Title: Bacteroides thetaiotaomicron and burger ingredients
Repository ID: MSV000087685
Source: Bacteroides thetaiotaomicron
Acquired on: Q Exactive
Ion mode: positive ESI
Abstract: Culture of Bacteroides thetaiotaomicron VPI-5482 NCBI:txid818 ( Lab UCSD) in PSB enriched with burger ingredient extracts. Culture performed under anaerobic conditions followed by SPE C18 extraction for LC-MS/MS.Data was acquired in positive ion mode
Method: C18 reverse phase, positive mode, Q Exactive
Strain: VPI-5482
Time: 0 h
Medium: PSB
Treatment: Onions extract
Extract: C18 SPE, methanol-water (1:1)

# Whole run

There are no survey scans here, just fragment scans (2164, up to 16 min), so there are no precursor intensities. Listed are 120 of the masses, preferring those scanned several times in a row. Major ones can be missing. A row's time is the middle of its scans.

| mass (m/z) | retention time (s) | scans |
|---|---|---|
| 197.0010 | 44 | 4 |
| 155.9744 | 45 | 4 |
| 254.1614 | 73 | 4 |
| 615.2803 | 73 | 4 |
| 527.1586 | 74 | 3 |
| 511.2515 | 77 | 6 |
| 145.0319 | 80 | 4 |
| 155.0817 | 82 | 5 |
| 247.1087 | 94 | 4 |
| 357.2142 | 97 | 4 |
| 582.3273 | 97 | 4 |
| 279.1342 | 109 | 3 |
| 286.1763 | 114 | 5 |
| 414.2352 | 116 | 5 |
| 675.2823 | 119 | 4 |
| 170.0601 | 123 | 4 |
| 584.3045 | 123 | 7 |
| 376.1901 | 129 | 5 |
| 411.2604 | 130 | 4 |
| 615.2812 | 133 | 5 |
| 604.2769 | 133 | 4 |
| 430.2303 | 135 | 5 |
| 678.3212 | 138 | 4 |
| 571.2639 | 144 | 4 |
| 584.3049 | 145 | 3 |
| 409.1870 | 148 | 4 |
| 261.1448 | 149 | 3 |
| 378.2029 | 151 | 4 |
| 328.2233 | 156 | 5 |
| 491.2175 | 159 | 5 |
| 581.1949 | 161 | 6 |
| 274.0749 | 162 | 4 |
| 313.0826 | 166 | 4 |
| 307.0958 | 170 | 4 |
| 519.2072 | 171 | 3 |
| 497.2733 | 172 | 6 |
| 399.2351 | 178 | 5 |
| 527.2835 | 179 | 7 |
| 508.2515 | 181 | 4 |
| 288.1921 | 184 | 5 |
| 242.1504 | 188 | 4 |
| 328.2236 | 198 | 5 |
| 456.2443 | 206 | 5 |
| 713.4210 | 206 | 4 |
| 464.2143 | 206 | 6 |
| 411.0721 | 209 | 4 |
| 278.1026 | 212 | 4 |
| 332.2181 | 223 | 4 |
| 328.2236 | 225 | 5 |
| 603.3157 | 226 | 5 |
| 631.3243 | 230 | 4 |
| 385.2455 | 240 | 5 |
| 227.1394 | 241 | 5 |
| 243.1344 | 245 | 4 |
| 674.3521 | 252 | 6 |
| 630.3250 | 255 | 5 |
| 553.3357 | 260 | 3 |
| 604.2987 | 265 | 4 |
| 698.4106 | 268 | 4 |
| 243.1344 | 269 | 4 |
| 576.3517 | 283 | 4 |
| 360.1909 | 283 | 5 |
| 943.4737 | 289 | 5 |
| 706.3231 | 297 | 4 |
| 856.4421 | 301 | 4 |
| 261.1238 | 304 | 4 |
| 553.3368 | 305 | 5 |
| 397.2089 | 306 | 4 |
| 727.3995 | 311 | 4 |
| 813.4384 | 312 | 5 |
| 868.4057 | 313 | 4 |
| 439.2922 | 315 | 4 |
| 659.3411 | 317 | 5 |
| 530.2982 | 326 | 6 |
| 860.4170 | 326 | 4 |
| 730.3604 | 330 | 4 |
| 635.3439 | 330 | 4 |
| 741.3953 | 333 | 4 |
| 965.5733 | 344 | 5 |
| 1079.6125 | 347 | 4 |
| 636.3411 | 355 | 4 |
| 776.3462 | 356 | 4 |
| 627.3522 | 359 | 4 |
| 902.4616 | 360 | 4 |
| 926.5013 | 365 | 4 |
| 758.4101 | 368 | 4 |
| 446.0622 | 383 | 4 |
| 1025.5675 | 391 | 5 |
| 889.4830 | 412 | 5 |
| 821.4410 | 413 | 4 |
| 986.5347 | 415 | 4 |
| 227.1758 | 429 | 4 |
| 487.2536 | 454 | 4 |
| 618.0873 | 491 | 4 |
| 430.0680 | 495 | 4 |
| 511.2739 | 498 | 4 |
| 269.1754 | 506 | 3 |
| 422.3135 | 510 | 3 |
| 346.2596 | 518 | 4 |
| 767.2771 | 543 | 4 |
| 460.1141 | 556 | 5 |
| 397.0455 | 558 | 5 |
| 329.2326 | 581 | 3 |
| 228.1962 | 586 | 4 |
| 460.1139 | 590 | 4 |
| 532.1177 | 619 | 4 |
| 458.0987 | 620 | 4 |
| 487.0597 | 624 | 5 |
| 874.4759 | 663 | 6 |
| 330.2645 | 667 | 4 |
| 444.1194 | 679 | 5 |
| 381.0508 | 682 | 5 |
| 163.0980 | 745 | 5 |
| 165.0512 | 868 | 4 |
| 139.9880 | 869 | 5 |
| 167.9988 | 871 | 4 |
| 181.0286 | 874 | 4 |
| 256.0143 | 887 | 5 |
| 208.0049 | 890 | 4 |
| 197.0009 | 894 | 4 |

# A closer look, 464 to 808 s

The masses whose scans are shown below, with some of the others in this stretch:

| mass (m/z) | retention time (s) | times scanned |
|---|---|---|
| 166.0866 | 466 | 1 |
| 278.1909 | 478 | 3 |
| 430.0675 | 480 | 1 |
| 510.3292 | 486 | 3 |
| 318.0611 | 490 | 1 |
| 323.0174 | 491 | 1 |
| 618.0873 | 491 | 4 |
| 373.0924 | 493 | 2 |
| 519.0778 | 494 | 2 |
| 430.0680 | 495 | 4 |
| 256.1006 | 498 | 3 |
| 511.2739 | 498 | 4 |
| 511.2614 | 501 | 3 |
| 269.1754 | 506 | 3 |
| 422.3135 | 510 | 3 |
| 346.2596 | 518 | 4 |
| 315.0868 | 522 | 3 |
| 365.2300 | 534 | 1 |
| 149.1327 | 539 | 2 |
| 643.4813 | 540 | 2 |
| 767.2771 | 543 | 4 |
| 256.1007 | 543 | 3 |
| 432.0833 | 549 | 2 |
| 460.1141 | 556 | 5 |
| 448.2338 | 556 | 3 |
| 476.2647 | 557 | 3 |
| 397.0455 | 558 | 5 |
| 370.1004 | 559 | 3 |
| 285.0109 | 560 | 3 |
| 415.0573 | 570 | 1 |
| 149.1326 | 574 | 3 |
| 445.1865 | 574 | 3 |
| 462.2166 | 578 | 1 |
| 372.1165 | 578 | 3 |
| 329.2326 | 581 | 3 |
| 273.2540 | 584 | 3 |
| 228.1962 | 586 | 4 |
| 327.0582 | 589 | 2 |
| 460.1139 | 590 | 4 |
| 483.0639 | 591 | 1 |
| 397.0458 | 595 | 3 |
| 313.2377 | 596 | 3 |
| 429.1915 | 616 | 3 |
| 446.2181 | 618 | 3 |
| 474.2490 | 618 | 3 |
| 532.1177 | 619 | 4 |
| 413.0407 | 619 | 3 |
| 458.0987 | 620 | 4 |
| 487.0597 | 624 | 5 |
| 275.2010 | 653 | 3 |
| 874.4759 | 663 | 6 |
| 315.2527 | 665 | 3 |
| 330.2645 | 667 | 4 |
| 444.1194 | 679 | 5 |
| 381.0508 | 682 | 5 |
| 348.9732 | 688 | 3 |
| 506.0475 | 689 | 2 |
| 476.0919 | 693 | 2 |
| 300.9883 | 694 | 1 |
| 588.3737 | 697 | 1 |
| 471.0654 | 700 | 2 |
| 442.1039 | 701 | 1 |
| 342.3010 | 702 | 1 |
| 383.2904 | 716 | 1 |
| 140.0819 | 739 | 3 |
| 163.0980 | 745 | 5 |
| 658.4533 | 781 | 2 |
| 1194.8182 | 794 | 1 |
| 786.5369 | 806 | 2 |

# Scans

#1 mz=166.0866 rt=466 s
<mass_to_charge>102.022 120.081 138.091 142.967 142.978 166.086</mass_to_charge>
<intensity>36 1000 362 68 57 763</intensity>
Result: Tentatively Phenylalanine, NC(Cc1ccccc1)C(=O)O (C9H11NO2, [M+H]+). Confidence 0.68.
Possible structures for C9H11NO2 [M+H]+ (probability): 0.68 Phenylalanine, NC(Cc1ccccc1)C(=O)O | 0.32 none of these
Assigned peaks: 166.086 = C9H12NO2+ precursor | 138.091 = C8H12NO+ | 120.081 = C8H10N+

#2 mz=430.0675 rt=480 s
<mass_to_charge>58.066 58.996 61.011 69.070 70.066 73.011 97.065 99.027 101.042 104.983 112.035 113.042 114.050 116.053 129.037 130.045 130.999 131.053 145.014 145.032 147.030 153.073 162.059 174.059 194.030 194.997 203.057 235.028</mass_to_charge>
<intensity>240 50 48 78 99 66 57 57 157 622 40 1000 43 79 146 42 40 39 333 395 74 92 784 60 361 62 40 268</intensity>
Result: Small ions: 97.065 C6H9O+, 70.066 C4H8N+, 69.070 C5H9+, 58.066 C3H8N+.

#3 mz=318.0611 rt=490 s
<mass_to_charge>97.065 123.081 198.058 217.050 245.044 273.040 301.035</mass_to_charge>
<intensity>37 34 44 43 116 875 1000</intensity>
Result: Ion formula probably C15H12NO7+. Confidence 0.82.
Assigned peaks: 301.035 = C15H9O7+ | 273.040 = C14H9O6+ | 245.044 = C13H9O5+ | 217.050 = C12H9O4+

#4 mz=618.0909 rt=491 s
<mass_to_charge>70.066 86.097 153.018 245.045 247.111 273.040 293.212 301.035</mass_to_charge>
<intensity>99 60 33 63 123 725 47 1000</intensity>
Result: Small ions: 86.097 C5H12N+, 70.066 C4H8N+.

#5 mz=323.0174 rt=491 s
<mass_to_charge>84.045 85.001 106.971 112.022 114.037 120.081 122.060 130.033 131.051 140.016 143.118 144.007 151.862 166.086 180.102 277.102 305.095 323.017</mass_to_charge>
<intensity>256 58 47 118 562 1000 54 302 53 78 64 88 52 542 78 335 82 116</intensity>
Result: Small ions: 122.060 C7H8NO+, 120.081 C8H10N+, 84.045 C4H6NO+. Possible markers: 120.081 (phenylalanine immonium), 84.045 (glutamate or glutamine fragment).

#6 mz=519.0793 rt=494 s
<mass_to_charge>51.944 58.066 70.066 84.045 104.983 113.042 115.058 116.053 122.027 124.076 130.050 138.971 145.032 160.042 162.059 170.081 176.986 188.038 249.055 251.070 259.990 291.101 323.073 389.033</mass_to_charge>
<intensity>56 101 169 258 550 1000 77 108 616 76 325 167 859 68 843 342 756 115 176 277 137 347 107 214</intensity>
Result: Small ions: 170.081 C8H12NO3+, 130.050 C5H8NO3+, 124.076 C7H10NO+, 84.045 C4H6NO+, 70.066 C4H8N+, 58.066 C3H8N+. Possible markers: 84.045 (glutamate or glutamine fragment), 70.066 (proline immonium).

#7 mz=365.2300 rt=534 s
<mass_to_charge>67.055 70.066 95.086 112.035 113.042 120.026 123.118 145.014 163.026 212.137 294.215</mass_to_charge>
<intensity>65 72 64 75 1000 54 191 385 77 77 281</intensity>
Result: Ion formula probably C19H34NaO5+. This ion alone may not settle the call. Much of the strong signal is not assigned to this ion.

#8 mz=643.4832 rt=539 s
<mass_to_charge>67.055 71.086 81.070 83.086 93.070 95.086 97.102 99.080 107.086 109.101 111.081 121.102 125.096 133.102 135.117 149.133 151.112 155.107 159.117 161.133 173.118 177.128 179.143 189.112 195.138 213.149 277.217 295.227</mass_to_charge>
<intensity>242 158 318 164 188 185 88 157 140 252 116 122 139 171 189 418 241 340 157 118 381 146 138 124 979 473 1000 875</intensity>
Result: Small ions: 173.118 C9H17O3+, 161.133 C12H17+, 159.117 C12H15+, 155.107 C9H15O2+, 151.112 C10H15O+, 149.133 C11H17+, 135.117 C10H15+, 133.102 C10H13+, 125.096 C8H13O+, 121.102 C9H13+, 111.081 C7H11O+, 109.101 C8H13+, 107.086 C8H11+, 99.080 C6H11O+, 97.102 C7H13+, 95.086 C7H11+, 93.070 C7H9+, 83.086 C6H11+, 81.070 C6H9+, 71.086 C5H11+, 67.055 C5H7+. Candidate ion formulas, none certain: C42H63N2O3+, score 0.10.

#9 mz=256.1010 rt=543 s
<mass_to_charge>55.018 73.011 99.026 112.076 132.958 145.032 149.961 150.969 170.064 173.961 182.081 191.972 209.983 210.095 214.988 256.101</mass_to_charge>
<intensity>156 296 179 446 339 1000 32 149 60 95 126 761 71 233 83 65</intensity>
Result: Precursor loses CH2O2 to 210.095. Small ions: 112.076 C6H10NO+, 55.018 C3H3O+.

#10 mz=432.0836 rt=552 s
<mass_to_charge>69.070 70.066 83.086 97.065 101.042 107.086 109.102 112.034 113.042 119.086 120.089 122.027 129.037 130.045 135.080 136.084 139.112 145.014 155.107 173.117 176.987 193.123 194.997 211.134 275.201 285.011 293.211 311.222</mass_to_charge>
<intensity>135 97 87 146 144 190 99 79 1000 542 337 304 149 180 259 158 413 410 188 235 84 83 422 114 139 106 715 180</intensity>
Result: Small ions: 173.117 C9H17O3+, 155.107 C9H15O2+, 139.112 C9H15O+, 135.080 C9H11O+, 119.086 C9H11+, 109.102 C8H13+, 107.086 C8H11+, 97.065 C6H9O+, 83.086 C6H11+, 70.066 C4H8N+, 69.070 C5H9+.

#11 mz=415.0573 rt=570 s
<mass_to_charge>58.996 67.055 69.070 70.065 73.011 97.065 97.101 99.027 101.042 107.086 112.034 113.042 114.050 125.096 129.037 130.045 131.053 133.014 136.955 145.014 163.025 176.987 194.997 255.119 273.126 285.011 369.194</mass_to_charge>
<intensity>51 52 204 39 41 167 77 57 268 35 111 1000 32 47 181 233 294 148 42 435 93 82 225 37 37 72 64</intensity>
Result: Small ions: 97.101 C7H13+, 97.065 C6H9O+, 69.070 C5H9+, 67.055 C5H7+.

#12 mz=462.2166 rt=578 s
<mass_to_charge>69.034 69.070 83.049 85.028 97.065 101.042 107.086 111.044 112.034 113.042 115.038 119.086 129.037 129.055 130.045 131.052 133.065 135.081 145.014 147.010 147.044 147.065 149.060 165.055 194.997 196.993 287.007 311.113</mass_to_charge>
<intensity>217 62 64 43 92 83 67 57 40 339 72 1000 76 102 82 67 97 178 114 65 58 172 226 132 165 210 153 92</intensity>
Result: Small ions: 147.065 C6H11O4+, 135.081 C9H11O+, 129.055 C6H9O3+, 119.086 C9H11+, 111.044 C6H7O2+, 107.086 C8H11+, 97.065 C6H9O+, 83.049 C5H7O+, 69.070 C5H9+, 69.034 C4H5O+.

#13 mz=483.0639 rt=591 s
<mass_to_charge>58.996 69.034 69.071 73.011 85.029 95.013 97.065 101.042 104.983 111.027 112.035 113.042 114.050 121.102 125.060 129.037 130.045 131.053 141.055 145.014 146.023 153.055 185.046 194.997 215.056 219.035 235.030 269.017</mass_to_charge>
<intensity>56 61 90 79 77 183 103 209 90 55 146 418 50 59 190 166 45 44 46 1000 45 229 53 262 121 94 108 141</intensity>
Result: Small ions: 153.055 C8H9O3+, 125.060 C7H9O2+, 97.065 C6H9O+, 95.013 C5H3O2+, 85.029 C4H5O2+, 69.034 C4H5O+.

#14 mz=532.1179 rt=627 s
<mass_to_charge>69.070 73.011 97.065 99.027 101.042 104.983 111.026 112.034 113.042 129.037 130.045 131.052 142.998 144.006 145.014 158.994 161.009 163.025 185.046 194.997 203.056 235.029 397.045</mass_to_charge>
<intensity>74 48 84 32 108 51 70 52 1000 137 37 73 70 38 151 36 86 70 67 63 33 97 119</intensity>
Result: Small ions: 97.065 C6H9O+, 69.070 C5H9+.

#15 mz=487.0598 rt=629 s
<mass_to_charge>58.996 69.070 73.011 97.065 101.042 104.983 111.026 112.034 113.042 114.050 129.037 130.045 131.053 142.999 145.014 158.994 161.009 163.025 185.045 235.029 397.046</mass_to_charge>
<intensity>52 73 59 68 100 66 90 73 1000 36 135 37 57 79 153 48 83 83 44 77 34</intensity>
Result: Small ions: 97.065 C6H9O+, 69.070 C5H9+.

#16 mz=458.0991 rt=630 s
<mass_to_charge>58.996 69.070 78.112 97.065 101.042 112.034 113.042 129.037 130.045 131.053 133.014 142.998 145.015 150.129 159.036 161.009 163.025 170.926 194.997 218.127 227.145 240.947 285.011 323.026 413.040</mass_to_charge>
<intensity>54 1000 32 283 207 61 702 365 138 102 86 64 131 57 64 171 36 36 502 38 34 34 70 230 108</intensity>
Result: Precursor loses C2H7N to 413.040. Small ions: 97.065 C6H9O+, 69.070 C5H9+.

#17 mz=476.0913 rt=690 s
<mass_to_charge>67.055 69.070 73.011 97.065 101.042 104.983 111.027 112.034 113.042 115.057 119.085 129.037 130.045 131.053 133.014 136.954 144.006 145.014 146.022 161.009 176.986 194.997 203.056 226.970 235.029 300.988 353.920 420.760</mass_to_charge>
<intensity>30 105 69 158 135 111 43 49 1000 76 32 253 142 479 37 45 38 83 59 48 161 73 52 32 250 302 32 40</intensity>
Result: Small ions: 97.065 C6H9O+, 69.070 C5H9+.

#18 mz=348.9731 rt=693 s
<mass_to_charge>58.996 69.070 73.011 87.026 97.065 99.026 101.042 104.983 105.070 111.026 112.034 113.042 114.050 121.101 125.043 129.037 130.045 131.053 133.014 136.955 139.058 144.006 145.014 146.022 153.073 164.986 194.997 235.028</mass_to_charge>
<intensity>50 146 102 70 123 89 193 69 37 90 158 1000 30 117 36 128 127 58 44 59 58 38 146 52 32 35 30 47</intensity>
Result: Small ions: 121.101 C9H13+, 97.065 C6H9O+, 69.070 C5H9+.

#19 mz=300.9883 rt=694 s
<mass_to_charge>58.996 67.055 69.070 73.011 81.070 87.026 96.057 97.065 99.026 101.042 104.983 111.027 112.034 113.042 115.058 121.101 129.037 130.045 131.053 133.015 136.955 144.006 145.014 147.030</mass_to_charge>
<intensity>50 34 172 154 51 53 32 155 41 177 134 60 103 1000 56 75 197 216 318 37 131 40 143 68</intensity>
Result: Small ions: 97.065 C6H9O+, 81.070 C6H9+, 69.070 C5H9+.

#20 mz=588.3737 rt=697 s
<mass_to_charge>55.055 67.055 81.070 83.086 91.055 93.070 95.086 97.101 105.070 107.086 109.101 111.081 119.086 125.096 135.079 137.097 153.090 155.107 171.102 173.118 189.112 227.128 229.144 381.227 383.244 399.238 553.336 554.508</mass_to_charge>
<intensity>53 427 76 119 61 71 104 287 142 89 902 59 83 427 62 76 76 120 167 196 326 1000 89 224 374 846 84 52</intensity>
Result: Ion formula probably C30H54NO10+.
Assigned peaks: 553.336 = C30H49O9+ | 399.238 = C21H35O7+ | 383.244 = C21H35O6+ | 381.227 = C21H33O6+ | 229.144 = C12H21O4+ | 227.128 = C12H19O4+ | 189.112 = C9H17O4+ | 173.118 = C9H17O3+ | 171.102 = C9H15O3+ | 155.107 = C9H15O2+ | 153.090 = C9H13O2+ | 137.097 = C9H13O+ | 125.096 = C8H13O+ | 119.086 = C9H11+ | 111.081 = C7H11O+ | 109.101 = C8H13+ | 107.086 = C8H11+ | 105.070 = C8H9+ | 97.101 = C7H13+ | 95.086 = C7H11+ | 93.070 = C7H9+ | 91.055 = C7H7+ | 83.086 = C6H11+ | 81.070 = C6H9+ | 67.055 = C5H7+ | 55.055 = C4H7+

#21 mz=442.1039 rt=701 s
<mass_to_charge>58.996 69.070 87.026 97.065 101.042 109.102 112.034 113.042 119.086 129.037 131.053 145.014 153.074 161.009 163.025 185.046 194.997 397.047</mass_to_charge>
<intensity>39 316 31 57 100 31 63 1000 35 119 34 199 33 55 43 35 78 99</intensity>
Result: Small ions: 97.065 C6H9O+, 69.070 C5H9+.

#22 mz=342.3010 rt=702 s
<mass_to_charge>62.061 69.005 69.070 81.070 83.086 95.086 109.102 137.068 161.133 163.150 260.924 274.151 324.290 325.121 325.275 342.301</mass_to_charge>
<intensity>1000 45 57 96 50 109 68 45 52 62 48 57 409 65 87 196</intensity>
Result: Ion C20H40NO3+, likely [M+H]+ of C20H39NO3; structure open. Confidence 0.94.
Assigned peaks: 342.301 = C20H40NO3+ precursor | 325.275 = C20H37O3+ | 324.290 = C20H38NO2+ | 161.133 = C12H17+ | 109.102 = C8H13+ | 95.086 = C7H11+ | 83.086 = C6H11+ | 81.070 = C6H9+ | 69.070 = C5H9+ | 62.061 = C2H8NO+

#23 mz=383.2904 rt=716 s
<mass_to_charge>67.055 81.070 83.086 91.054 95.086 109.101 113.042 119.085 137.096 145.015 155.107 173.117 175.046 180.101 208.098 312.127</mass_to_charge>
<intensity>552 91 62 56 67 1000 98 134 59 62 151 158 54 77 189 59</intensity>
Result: Candidate ion formulas, none certain: C21H39N2O4+, score 0.86. If right, neutral C21H38N2O4, [M+H]+. If C21H39N2O4+: assigned ions: 208.098 C11H14NO3+, 180.101 C10H14NO2+, 173.117 C9H17O3+, 155.107 C9H15O2+, 137.096 C9H13O+, 119.085 C9H11+, 109.101 C8H13+, 95.086 C7H11+, 91.054 C7H7+, 83.086 C6H11+, 81.070 C6H9+, 67.055 C5H7+.

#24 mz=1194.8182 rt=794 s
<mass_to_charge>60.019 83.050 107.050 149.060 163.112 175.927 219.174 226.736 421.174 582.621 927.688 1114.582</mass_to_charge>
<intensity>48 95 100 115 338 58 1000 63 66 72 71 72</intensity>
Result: Tentatively Antioxidant 1010, CC(C)(C)c1cc(CCC(=O)OCC(COC(=O)CCc2cc(C(C)(C)C)c(O)c(C(C)(C)C)c2)(COC(=O)CCc2cc(C(C)(C)C)c(O)c(C(C)(C)C)c2)COC(=O)CCc2cc(C(C)(C)C)c(O)c(C(C)(C)C)c2)cc(C(C)(C)C)c1O (C73H108O12, [M+NH4]+). Confidence 0.66. Class: Carboxylic acids and derivatives.
Possible structures for C73H108O12 [M+NH4]+ (probability): 0.66 Antioxidant 1010, CC(C)(C)c1cc(CCC(=O)OCC(COC(=O)CCc2cc(C(C)(C)C)c(O)c(C(C)(C)C)c2)(COC(=O)CCc2cc(C(C)(C)C)c(O)c(C(C)(C)C)c2)COC(=O)CCc2cc(C(C)(C)C)c(O)c(C(C)(C)C)c2)cc(C(C)(C)C)c1O | 0.34 none of these
Assigned peaks: 927.688 = C63H91O5+ | 219.174 = C15H23O+ | 163.112 = C11H15O+ | 149.060 = C9H9O2+ | 107.050 = C7H7O+ | 83.050 = C5H7O+

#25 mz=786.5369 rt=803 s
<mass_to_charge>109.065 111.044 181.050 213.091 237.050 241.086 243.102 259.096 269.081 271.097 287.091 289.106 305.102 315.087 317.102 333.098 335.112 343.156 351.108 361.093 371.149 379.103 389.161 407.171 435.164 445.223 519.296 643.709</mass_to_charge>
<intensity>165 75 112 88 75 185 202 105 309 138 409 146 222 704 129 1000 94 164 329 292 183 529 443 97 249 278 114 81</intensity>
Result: Small ions: 111.044 C6H7O2+, 109.065 C7H9O+.

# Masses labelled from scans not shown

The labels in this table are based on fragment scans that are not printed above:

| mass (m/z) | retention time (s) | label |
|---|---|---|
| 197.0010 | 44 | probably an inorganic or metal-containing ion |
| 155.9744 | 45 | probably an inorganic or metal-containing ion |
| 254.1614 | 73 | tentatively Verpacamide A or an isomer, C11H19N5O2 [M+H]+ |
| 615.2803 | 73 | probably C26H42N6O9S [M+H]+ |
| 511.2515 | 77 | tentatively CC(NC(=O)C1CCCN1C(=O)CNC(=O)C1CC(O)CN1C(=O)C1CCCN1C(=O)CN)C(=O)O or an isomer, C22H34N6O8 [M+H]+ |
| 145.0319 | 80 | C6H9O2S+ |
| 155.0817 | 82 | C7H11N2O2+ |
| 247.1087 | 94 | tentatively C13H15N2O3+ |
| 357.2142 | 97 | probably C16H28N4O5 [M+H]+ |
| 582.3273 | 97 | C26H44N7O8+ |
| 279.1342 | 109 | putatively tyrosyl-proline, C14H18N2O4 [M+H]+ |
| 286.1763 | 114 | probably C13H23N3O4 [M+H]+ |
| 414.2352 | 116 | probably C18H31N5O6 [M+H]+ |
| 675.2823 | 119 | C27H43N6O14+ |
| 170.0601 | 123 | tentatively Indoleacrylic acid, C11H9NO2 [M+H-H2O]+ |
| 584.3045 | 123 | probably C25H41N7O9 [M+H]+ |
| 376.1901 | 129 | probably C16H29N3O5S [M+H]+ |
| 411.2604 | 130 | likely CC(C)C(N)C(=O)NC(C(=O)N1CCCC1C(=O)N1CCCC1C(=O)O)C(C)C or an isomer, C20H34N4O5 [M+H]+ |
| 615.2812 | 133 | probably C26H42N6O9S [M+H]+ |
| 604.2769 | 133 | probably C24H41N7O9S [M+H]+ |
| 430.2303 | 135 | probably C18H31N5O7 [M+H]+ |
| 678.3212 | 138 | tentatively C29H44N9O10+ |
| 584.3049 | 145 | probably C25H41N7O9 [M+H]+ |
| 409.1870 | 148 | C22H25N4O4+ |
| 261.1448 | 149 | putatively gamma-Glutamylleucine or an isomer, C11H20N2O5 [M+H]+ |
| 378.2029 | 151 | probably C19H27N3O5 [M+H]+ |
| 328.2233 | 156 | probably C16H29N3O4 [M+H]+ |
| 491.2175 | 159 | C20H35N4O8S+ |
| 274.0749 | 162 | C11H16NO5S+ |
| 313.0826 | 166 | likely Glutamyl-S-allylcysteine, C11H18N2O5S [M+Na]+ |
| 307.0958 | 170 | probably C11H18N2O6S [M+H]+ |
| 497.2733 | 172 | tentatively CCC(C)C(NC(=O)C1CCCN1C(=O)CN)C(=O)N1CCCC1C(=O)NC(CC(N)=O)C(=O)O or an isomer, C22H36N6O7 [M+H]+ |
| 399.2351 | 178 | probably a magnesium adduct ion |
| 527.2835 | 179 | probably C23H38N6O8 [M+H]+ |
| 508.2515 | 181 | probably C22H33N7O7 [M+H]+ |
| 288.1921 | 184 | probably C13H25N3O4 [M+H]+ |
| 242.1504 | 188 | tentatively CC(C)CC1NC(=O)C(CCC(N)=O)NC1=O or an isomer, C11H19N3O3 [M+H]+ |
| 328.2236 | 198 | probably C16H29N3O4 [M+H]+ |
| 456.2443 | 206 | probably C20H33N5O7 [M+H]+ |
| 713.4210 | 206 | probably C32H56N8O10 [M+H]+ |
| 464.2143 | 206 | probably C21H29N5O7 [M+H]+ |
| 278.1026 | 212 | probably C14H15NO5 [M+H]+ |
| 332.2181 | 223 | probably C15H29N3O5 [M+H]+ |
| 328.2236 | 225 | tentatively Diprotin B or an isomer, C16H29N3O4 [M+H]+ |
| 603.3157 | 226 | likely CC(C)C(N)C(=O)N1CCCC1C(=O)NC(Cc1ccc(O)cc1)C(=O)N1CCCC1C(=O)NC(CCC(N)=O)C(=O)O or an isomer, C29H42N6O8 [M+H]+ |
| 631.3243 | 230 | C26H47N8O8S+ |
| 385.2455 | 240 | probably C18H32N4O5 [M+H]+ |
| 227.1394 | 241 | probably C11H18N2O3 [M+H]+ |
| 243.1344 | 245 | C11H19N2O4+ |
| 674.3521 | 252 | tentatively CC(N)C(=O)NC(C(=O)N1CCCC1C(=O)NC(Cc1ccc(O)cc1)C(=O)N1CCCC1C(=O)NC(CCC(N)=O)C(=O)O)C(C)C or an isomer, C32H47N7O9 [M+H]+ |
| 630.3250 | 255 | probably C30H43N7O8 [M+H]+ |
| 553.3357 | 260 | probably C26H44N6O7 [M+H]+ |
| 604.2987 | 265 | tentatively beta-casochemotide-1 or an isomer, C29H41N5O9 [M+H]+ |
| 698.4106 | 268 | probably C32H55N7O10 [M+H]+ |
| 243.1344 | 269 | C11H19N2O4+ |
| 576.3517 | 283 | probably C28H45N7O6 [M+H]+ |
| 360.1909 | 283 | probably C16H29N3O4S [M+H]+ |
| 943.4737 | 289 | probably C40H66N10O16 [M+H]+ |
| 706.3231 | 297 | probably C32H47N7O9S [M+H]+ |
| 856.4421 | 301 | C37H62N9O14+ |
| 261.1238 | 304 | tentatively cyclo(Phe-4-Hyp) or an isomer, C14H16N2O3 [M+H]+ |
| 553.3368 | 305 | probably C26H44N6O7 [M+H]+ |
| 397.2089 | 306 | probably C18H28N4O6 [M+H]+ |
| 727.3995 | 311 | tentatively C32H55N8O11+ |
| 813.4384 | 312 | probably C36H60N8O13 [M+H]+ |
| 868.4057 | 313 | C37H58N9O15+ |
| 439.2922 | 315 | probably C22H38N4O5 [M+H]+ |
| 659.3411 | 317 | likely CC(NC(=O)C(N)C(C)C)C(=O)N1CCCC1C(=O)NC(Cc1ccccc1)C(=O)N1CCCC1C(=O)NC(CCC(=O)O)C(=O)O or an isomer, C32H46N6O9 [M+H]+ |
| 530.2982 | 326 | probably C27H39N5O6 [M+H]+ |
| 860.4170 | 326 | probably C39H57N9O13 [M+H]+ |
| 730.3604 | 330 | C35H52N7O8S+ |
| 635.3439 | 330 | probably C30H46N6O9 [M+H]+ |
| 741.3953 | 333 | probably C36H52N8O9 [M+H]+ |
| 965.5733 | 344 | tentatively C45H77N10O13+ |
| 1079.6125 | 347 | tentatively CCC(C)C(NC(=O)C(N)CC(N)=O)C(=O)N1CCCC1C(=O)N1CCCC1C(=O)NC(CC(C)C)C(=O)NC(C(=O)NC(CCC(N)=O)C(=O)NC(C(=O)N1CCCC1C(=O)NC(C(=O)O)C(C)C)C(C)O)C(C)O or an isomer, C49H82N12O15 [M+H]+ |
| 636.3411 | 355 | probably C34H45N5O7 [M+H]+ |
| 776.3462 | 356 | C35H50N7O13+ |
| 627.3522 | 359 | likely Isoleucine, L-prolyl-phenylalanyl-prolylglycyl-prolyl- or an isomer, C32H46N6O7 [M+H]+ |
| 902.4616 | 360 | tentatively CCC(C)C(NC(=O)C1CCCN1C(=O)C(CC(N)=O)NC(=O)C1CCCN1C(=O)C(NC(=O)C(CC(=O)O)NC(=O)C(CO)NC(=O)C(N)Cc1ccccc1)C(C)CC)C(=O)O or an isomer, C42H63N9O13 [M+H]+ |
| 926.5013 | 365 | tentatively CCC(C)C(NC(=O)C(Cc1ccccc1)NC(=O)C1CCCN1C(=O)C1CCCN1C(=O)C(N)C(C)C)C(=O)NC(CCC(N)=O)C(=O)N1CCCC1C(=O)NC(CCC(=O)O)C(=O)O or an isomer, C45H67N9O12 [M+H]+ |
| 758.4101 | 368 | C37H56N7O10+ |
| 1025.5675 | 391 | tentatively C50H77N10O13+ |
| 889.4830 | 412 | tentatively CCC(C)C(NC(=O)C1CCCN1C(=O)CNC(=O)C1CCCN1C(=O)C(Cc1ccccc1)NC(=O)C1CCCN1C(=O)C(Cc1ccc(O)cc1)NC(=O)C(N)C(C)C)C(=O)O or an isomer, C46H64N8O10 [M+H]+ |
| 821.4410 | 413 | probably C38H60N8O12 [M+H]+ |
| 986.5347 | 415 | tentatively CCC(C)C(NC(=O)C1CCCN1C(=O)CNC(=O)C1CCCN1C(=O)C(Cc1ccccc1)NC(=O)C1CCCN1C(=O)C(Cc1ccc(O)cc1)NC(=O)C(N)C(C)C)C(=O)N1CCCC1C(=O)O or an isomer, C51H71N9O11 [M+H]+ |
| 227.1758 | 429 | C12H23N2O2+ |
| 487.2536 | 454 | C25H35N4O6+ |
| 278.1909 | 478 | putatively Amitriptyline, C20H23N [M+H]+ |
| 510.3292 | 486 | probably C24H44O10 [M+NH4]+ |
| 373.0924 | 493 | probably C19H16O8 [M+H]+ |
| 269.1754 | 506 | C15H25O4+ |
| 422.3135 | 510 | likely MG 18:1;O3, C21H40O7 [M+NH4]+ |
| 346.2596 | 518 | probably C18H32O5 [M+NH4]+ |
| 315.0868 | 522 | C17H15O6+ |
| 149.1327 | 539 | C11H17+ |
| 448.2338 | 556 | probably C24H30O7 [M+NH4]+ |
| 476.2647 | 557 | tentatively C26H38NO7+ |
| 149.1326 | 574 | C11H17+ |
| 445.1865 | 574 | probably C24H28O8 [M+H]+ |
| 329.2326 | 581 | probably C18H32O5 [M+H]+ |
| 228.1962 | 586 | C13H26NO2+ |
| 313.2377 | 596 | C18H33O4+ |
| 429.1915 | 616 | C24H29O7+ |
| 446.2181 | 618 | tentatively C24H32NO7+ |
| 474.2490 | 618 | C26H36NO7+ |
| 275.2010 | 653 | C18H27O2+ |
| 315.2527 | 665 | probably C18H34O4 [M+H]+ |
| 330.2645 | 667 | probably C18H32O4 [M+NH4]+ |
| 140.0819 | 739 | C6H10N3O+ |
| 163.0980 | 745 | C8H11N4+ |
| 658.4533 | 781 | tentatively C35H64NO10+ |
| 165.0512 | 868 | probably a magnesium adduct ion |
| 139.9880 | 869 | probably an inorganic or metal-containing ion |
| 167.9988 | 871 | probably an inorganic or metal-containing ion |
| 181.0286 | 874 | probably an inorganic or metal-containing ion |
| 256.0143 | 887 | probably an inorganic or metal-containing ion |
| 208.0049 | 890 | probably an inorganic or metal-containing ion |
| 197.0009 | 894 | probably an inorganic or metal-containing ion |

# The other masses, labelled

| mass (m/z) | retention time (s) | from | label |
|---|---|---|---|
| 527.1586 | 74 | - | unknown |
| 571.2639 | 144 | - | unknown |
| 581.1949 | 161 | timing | probably [2M+H]+ of the molecule that gives 313.0826 (likely Glutamyl-S-allylcysteine) |
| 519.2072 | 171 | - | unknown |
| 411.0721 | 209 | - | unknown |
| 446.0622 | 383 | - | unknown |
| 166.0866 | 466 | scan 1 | tentatively Phenylalanine, C9H11NO2 [M+H]+ |
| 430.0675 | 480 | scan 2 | unknown |
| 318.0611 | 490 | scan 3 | tentatively C15H12NO7+ |
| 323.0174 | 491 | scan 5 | unknown |
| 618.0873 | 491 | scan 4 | unknown |
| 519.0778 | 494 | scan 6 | unknown |
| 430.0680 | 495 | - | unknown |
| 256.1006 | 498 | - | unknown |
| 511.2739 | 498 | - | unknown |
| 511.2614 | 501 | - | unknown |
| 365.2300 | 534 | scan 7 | tentatively C19H34NaO5+ (the spectrum may be mixed) |
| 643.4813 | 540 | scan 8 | unknown |
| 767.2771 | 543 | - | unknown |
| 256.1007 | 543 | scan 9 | unknown |
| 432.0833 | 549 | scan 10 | unknown |
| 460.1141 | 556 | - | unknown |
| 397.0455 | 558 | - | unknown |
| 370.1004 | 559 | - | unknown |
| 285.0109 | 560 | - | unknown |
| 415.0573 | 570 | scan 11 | unknown |
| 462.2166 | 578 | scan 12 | unknown |
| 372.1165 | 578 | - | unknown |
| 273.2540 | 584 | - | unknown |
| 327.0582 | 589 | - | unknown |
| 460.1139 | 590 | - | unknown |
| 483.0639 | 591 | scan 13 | unknown |
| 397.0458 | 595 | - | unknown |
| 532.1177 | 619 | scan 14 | unknown |
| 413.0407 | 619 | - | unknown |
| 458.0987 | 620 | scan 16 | unknown |
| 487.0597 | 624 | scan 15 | unknown |
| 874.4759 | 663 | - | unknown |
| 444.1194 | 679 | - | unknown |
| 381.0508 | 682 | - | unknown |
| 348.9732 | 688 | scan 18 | unknown |
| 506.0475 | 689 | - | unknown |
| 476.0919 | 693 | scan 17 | unknown |
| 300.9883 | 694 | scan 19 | unknown |
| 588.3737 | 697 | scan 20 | tentatively C30H54NO10+ |
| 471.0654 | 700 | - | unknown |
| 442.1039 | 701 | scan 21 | unknown |
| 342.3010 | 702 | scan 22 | probably C20H39NO3 [M+H]+ |
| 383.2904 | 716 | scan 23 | unknown |
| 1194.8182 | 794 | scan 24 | tentatively Antioxidant 1010, C73H108O12 [M+NH4]+, usually a lab contaminant |
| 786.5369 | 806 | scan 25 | unknown |

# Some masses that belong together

- At 166 s, 2 masses probably come from one molecule, likely Glutamyl-S-allylcysteine (C11H18N2O5S): 313.0826 [M+Na]+ and 581.1949 [2M+H]+.